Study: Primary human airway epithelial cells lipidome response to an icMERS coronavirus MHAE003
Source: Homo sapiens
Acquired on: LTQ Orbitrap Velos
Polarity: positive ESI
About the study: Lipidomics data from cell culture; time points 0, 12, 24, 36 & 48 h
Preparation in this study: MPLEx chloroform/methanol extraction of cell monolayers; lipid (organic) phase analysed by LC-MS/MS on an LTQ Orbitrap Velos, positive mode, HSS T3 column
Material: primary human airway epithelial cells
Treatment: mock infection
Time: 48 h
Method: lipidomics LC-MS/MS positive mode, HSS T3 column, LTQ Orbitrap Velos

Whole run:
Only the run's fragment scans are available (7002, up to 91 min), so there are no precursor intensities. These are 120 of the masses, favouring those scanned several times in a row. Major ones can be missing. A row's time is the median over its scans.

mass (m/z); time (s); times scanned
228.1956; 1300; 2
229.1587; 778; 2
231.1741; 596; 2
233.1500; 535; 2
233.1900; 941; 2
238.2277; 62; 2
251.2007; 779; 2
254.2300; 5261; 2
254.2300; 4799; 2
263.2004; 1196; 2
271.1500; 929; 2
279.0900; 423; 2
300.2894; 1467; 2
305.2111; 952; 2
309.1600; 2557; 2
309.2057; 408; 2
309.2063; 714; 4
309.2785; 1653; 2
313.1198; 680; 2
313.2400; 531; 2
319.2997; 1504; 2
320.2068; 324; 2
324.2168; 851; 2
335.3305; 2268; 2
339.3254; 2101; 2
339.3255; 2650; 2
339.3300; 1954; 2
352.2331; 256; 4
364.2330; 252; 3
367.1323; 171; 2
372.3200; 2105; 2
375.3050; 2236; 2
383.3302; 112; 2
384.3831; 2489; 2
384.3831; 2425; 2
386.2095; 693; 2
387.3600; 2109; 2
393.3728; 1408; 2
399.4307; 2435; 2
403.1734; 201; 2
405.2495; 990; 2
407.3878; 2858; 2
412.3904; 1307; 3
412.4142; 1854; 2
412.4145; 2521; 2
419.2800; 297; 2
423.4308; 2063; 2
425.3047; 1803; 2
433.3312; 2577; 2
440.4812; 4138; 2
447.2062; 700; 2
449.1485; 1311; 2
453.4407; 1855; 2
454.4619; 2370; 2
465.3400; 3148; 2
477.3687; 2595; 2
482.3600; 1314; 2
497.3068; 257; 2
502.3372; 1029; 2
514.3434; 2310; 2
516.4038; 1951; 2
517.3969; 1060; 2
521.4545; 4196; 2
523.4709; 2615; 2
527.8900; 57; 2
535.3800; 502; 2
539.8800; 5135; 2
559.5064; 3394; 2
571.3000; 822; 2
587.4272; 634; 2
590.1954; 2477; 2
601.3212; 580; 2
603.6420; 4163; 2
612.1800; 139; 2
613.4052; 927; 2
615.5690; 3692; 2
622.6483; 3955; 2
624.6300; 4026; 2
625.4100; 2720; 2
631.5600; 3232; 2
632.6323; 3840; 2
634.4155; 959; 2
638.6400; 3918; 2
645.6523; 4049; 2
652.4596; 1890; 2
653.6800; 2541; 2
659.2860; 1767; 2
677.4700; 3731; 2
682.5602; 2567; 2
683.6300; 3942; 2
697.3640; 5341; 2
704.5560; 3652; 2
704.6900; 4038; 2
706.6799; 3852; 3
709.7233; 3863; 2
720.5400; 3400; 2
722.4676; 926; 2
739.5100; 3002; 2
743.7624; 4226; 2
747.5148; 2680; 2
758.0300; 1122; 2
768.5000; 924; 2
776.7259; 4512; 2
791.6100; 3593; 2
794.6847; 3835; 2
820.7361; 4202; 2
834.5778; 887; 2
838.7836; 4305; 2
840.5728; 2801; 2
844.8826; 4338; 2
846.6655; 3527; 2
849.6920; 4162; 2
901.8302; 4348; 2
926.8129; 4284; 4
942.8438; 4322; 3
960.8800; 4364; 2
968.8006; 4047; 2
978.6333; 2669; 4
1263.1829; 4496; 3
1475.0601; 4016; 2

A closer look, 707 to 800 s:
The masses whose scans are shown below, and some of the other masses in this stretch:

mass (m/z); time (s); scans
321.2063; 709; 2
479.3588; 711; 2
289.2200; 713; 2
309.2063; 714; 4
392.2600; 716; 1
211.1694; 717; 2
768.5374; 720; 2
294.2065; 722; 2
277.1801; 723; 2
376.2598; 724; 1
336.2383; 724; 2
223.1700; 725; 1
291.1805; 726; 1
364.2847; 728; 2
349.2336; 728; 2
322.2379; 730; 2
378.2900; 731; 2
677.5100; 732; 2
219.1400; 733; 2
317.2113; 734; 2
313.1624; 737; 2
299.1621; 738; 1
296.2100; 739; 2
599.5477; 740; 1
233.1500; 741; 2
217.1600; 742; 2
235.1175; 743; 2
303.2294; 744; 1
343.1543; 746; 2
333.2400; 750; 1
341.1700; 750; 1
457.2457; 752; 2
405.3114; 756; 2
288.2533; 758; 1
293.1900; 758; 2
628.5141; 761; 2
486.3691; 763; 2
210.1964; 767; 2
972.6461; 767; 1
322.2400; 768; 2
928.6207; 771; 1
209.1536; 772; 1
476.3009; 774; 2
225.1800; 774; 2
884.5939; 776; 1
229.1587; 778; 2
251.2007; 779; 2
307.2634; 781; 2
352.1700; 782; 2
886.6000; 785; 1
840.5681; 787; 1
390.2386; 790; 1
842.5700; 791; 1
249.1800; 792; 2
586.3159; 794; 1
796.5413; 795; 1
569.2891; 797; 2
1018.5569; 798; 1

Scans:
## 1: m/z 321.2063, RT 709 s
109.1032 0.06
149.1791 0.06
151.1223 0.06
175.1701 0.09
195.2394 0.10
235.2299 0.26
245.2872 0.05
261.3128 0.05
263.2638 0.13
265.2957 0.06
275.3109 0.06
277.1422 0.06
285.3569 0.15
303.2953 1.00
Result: Ion formula probably C19H29O4+. A better scan would help confirm this. Much of the strong signal is not assigned to this ion.

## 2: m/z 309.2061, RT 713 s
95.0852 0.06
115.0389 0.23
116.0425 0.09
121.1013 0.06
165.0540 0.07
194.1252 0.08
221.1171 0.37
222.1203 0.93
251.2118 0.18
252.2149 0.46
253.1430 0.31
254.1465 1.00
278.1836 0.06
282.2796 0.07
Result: The ion is C18H29O4+. A better scan would help confirm this. Much of the strong signal is not assigned to this ion.

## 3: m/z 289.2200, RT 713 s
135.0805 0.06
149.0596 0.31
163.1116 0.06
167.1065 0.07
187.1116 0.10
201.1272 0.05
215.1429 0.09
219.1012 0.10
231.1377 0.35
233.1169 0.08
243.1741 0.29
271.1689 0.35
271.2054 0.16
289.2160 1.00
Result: Formula: undetermined. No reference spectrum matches.

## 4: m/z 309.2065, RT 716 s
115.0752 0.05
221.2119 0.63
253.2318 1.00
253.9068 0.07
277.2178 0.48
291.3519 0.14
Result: The ion is C18H29O4+. A better scan would help confirm this. Much of the strong signal is not assigned to this ion.

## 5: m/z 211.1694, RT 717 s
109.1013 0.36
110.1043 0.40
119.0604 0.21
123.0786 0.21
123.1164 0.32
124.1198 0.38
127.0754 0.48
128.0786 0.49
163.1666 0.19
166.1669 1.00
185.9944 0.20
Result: The ion is C13H23O2+. A better scan would help confirm this. Much of the strong signal is not assigned to this ion.

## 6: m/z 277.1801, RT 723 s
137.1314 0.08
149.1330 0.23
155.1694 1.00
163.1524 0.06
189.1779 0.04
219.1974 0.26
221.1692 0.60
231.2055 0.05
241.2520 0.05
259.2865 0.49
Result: The ion is C17H25O3+. A better scan would help confirm this. Much of the strong signal is not assigned to this ion.

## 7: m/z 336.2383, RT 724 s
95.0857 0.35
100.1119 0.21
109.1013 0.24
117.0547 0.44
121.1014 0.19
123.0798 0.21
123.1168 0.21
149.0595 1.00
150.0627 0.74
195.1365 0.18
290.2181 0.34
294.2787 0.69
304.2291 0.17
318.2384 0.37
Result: Ion formula probably C16H34NO6+. The call may need more than this one scan.

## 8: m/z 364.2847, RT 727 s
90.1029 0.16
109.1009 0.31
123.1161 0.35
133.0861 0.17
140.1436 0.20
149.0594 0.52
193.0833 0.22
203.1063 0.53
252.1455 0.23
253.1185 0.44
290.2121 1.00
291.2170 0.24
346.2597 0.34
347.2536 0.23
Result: The ion is C22H38NO3+. A better scan would help confirm this.

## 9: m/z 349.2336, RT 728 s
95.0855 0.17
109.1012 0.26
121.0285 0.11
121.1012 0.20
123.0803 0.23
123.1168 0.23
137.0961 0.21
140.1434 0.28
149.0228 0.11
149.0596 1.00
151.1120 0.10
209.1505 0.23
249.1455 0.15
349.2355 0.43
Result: Small ions: 151.1120 C10H15O+, 140.1434 C9H18N+, 123.1168 C9H15+, 121.1012 C9H13+, 109.1012 C8H13+, 95.0855 C7H11+. Tentative formulas, best first: C16H33N2O6+ 0.15. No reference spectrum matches.

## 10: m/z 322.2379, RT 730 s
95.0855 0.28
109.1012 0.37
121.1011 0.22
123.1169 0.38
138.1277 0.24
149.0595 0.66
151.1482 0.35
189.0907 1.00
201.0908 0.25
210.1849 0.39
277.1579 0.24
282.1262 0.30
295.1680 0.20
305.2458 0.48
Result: Ion formula probably C19H32NO3+.
Fragment ions: 210.1849: C13H24NO+ (loss of C6H8O2) | 151.1482: C11H19+ (loss of C8H13NO3) | 149.0595: C9H9O2+ (loss of C10H23NO) | 138.1277: C9H16N+ (loss of C10H16O3) | 123.1169: C9H15+ (loss of C10H17NO3) | 121.1011: C9H13+ | 109.1012: C8H13+ | 95.0855: C7H11+

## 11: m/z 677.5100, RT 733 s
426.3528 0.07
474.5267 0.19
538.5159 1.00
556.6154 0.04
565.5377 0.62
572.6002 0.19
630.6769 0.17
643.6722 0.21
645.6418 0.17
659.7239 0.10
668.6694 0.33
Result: Ion formula probably C37H74O8P+. A better scan would help confirm this.

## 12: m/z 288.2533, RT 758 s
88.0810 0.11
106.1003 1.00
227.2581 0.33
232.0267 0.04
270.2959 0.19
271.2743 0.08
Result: Ion formula probably C16H34NO3+. Much of the strong signal is not assigned to this ion.

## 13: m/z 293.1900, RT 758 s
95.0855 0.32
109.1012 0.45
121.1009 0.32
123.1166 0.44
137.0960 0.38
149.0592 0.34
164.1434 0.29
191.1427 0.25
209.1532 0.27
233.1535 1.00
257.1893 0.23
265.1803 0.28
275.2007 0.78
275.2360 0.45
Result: Small ions: 123.1166 C9H15+, 121.1009 C9H13+, 109.1012 C8H13+, 95.0855 C7H11+. Formula: undetermined. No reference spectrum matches.

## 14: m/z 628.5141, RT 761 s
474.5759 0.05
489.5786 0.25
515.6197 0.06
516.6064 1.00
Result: Likely inorganic or metal-containing ion. A better scan would help confirm this.

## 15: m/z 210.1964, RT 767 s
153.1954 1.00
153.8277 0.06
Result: The ion is C12H24N3+. A better scan would help confirm this. Much of the strong signal is not assigned to this ion.

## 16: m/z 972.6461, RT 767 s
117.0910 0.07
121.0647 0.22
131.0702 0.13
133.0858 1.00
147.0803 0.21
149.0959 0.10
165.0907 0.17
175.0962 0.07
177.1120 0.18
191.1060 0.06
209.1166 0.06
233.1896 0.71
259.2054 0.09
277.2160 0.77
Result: C48H94NO18+; most likely C48H90O18 as [M+NH4]+. No structure assigned.
Ranked candidates for C48H90O18 [M+NH4]+: CC(C)(C)CC(C)(C)c1ccc(OCCOCCOCCOCCOCCOCCOCCOCCOCCOCCOCCOCCOCCOCCOCCOCCOCCO)cc1, p=20% | CCCCCCCCc1ccc(OCCOCCOCCOCCOCCOCCOCCOCCOCCOCCOCCOCCOCCOCCOCCOCCOCCO)cc1, p=18% | something else, p=62%
Fragment ions: 277.2160: C18H29O2+ | 259.2054: C18H27O+ | 233.1896: C16H25O+ | 209.1166: C12H17O3+ | 191.1060: C12H15O2+ | 177.1120: C8H17O4+ | 175.0962: C8H15O4+ | 165.0907: C10H13O2+ | 149.0959: C10H13O+ | 147.0803: C10H11O+ | 133.0858: C6H13O3+ | 131.0702: C6H11O3+ | 121.0647: C8H9O+ | 117.0910: C6H13O2+

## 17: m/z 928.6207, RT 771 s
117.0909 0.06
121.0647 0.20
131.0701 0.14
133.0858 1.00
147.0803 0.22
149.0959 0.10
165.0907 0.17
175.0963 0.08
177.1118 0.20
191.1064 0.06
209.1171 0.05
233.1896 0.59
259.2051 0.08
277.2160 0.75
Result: C46H90NO17+; most likely C46H86O17 as [M+NH4]+. No structure assigned.
Ranked candidates for C46H86O17 [M+NH4]+: CC(C)(C)CC(C)(C)c1ccc(OCCOCCOCCOCCOCCOCCOCCOCCOCCOCCOCCOCCOCCOCCOCCOCCO)cc1, p=27% | CCCCCCCCc1ccc(OCCOCCOCCOCCOCCOCCOCCOCCOCCOCCOCCOCCOCCOCCOCCOCCO)cc1, p=13% | something else, p=60%
Fragment ions: 277.2160: C18H29O2+ | 259.2051: C18H27O+ | 233.1896: C16H25O+ | 209.1171: C12H17O3+ | 191.1064: C12H15O2+ | 177.1118: C8H17O4+ | 175.0963: C8H15O4+ | 165.0907: C10H13O2+ | 149.0959: C10H13O+ | 147.0803: C10H11O+ | 133.0858: C6H13O3+ | 131.0701: C6H11O3+ | 121.0647: C8H9O+ | 117.0909: C6H13O2+

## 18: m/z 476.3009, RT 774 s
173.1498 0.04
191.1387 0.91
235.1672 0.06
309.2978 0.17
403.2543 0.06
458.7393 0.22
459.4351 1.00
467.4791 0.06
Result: Ion formula probably C27H42NO6+. A better scan would help confirm this. Much of the strong signal is not assigned to this ion.

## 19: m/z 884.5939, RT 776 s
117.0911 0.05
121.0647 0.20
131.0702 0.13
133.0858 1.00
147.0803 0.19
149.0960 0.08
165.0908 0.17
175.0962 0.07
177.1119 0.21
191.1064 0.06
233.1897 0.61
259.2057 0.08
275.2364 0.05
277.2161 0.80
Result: C44H86NO16+; most likely C44H82O16 as [M+NH4]+. No structure assigned.
Ranked candidates for C44H82O16 [M+NH4]+: CC(C)(C)CC(C)(C)c1ccc(OCCOCCOCCOCCOCCOCCOCCOCCOCCOCCOCCOCCOCCOCCOCCO)cc1, p=42% | CCCCCCCCc1ccc(OCCOCCOCCOCCOCCOCCOCCOCCOCCOCCOCCOCCOCCOCCOCCO)cc1, p=12% | something else, p=46%
Fragment ions: 277.2161: C18H29O2+ | 275.2364: C19H31O+ | 259.2057: C18H27O+ | 233.1897: C16H25O+ | 191.1064: C12H15O2+ | 177.1119: C8H17O4+ | 175.0962: C8H15O4+ | 165.0908: C10H13O2+ | 149.0960: C10H13O+ | 147.0803: C10H11O+ | 133.0858: C6H13O3+ | 131.0702: C6H11O3+ | 121.0647: C8H9O+ | 117.0911: C6H13O2+

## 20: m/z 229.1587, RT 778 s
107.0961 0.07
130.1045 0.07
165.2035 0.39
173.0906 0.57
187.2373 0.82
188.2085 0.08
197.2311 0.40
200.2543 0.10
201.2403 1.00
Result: The ion is C16H21O+. A better scan would help confirm this. Much of the strong signal is not assigned to this ion.

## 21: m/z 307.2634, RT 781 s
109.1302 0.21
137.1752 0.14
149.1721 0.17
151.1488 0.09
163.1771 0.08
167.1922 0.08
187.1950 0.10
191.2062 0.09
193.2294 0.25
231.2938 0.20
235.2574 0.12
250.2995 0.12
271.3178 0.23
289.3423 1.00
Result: The ion is C20H35O2+. A better scan would help confirm this. Much of the strong signal is not assigned to this ion.

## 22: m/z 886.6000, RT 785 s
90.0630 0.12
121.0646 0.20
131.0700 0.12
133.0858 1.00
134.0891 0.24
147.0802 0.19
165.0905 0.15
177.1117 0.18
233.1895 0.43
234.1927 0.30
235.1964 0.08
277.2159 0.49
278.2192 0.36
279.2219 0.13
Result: Ion formula probably C44H86NO16+. The selected precursor is its M+2 isotope peak.

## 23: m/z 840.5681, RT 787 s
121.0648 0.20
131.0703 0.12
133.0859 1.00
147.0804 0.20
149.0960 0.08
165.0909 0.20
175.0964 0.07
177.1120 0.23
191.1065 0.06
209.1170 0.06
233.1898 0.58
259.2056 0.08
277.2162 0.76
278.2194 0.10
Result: C42H82NO15+; most likely C42H78O15 as [M+NH4]+. No structure assigned.
Ranked candidates for C42H78O15 [M+NH4]+: Triton X-100.14, CC(C)(C)CC(C)(C)c1ccc(OCCOCCOCCOCCOCCOCCOCCOCCOCCOCCOCCOCCOCCOCCO)cc1, p=45% | CCCCCCCCc1ccc(OCCOCCOCCOCCOCCOCCOCCOCCOCCOCCOCCOCCOCCOCCO)cc1, p=15% | something else, p=40%
Fragment ions: 277.2162: C18H29O2+ | 259.2056: C18H27O+ | 233.1898: C16H25O+ | 209.1170: C12H17O3+ | 191.1065: C12H15O2+ | 177.1120: C8H17O4+ | 175.0964: C8H15O4+ | 165.0909: C10H13O2+ | 149.0960: C10H13O+ | 147.0804: C10H11O+ | 133.0859: C6H13O3+ | 131.0703: C6H11O3+ | 121.0648: C8H9O+

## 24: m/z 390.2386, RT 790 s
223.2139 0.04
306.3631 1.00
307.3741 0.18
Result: Ion formula probably C21H32N3O4+. A better scan would help confirm this. Much of the strong signal is not assigned to this ion.

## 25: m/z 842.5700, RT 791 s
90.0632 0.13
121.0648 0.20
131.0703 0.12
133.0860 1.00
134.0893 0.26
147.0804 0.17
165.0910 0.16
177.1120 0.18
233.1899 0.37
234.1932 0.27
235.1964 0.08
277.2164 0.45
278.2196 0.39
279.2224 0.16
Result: Ion formula probably C42H82NO15+. The selected precursor is its M+2 isotope peak.

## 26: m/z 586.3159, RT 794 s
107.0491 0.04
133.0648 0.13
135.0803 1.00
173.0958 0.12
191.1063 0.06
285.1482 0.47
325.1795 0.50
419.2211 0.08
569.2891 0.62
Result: Tentatively CC(C)(c1ccc(O)cc1)c1ccc(OCC(O)COc2ccc(C(C)(C)c3ccc(OCC4CO4)cc3)cc2)cc1 or a related isomer (C36H40O6, [M+NH4]+).
Ranked candidates for C36H40O6 [M+NH4]+: CC(C)(c1ccc(O)cc1)c1ccc(OCC(O)COc2ccc(C(C)(C)c3ccc(OCC4CO4)cc3)cc2)cc1, p=39% | CC1(C)c2ccc(cc2)OCC(O)COc2ccc(cc2)C(C)(C)c2ccc(cc2)OCC(O)COc2ccc1cc2, p=32% | something else, p=29%
Fragment ions: 569.2891: C36H41O6+ (loss of NH3) | 419.2211: C27H31O4+ (loss of C9H13NO2) | 325.1795: C21H25O3+ | 285.1482: C18H21O3+ | 191.1063: C12H15O2+ | 173.0958: C12H13O+ | 135.0803: C9H11O+ | 133.0648: C9H9O+ | 107.0491: C7H7O+

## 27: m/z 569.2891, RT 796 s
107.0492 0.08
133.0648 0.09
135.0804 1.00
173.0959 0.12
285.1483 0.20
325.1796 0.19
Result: Elutes with scan 26, and together they fit one molecule, C36H40O6, as [M+NH4]+ there and [M+H]+ here. Tentatively CC(C)(c1ccc(O)cc1)c1ccc(OCC(O)COc2ccc(C(C)(C)c3ccc(OCC4CO4)cc3)cc2)cc1 or a related isomer (C36H40O6, [M+H]+). Class: Benzene and substituted derivatives.
Fragment ions: 325.1796: C21H25O3+ | 285.1483: C18H21O3+ | 173.0959: C12H13O+ | 135.0804: C9H11O+ | 133.0648: C9H9O+ | 107.0492: C7H7O+

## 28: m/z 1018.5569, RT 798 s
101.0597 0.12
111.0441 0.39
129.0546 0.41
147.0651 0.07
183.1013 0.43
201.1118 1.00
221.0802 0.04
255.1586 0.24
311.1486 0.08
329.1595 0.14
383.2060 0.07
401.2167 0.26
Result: C50H84NO20+; most likely C50H80O20 as [M+NH4]+. No structure assigned.
Ranked candidates for C50H80O20 [M+NH4]+: O=C1CCCCC(=O)OCCCCOC(=O)CCCCC(=O)OCCCCOC(=O)CCCCC(=O)OCCCCOC(=O)CCCCC(=O)OCCCCOC(=O)CCCCC(=O)OCCCCO1, p=25% | something else, p=75%
Fragment ions: 401.2167: C20H33O8+ | 383.2060: C20H31O7+ | 329.1595: C16H25O7+ | 311.1486: C16H23O6+ | 255.1586: C14H23O4+ | 221.0802: C12H13O4+ | 201.1118: C10H17O4+ | 183.1013: C10H15O3+ | 147.0651: C6H11O4+ | 129.0546: C6H9O3+ | 111.0441: C6H7O2+ | 101.0597: C5H9O2+

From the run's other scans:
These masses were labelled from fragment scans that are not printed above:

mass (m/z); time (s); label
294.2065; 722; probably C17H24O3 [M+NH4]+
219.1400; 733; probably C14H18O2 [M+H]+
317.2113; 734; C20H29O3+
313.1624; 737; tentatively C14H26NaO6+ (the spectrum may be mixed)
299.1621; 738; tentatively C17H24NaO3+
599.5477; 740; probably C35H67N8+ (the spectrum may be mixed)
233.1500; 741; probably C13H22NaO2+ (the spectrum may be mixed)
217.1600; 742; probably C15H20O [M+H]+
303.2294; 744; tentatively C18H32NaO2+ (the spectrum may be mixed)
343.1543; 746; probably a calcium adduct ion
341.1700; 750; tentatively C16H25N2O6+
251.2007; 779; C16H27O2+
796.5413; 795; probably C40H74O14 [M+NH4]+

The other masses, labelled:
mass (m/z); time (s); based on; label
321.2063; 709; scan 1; tentatively C19H29O4+ (the spectrum may be mixed)
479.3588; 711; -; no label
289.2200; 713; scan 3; no label
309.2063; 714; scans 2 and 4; probably C18H29O4+ (the spectrum may be mixed)
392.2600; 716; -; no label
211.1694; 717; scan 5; probably C13H23O2+ (the spectrum may be mixed)
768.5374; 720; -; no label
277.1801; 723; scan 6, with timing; probably [M+H]+ of the molecule that gives 294.2065 (C17H24O3)
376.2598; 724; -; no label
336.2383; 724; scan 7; tentatively C16H34NO6+
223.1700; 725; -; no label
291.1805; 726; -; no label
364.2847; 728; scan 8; probably C22H38NO3+
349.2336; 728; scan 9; no label
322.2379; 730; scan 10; tentatively C19H32NO3+
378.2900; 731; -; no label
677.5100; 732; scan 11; tentatively C37H74O8P+
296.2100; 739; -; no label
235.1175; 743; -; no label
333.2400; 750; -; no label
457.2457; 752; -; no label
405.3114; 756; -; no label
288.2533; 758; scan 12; tentatively C16H34NO3+ (the spectrum may be mixed)
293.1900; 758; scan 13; no label
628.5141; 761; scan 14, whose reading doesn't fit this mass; no label
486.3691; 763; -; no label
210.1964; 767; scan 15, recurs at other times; probably C12H24N3+ (the spectrum may be mixed) (perhaps background, or a peak's tail)
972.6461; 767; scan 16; probably C48H90O18 [M+NH4]+
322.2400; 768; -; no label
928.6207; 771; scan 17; probably C46H86O17 [M+NH4]+
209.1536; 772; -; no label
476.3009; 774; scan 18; tentatively C27H42NO6+ (the spectrum may be mixed)
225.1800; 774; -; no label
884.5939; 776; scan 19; probably C44H82O16 [M+NH4]+
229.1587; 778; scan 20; probably C16H21O+ (the spectrum may be mixed)
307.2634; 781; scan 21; probably C20H35O2+ (the spectrum may be mixed)
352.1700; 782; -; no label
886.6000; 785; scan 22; perhaps an isotope peak of C44H86NO16+
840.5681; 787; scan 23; probably C42H78O15 [M+NH4]+
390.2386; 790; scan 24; tentatively C21H32N3O4+ (the spectrum may be mixed)
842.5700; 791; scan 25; perhaps an isotope peak of C42H82NO15+
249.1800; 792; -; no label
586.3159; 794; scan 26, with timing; probably [M+NH4]+ of the molecule that gives 569.2891 (C36H40O6), usually a lab contaminant
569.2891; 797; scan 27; tentatively CC(C)(c1ccc(O)cc1)c1ccc(OCC(O)COc2ccc(C(C)(C)c3ccc(OCC4CO4)cc3)cc2)cc1 or an isomer, C36H40O6 [M+H]+, usually a lab contaminant
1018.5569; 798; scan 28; probably C50H80O20 [M+NH4]+

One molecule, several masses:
- At 722 s, 2 masses probably come from one molecule, C17H24O3: 294.2065 [M+NH4]+ and 277.1801 [M+H]+.
- At 797 s, 2 masses probably come from one molecule, tentatively CC(C)(c1ccc(O)cc1)c1ccc(OCC(O)COc2ccc(C(C)(C)c3ccc(OCC4CO4)cc3)cc2)cc1 or an isomer (C36H40O6), usually a lab contaminant: 569.2891 [M+H]+ and 586.3159 [M+NH4]+.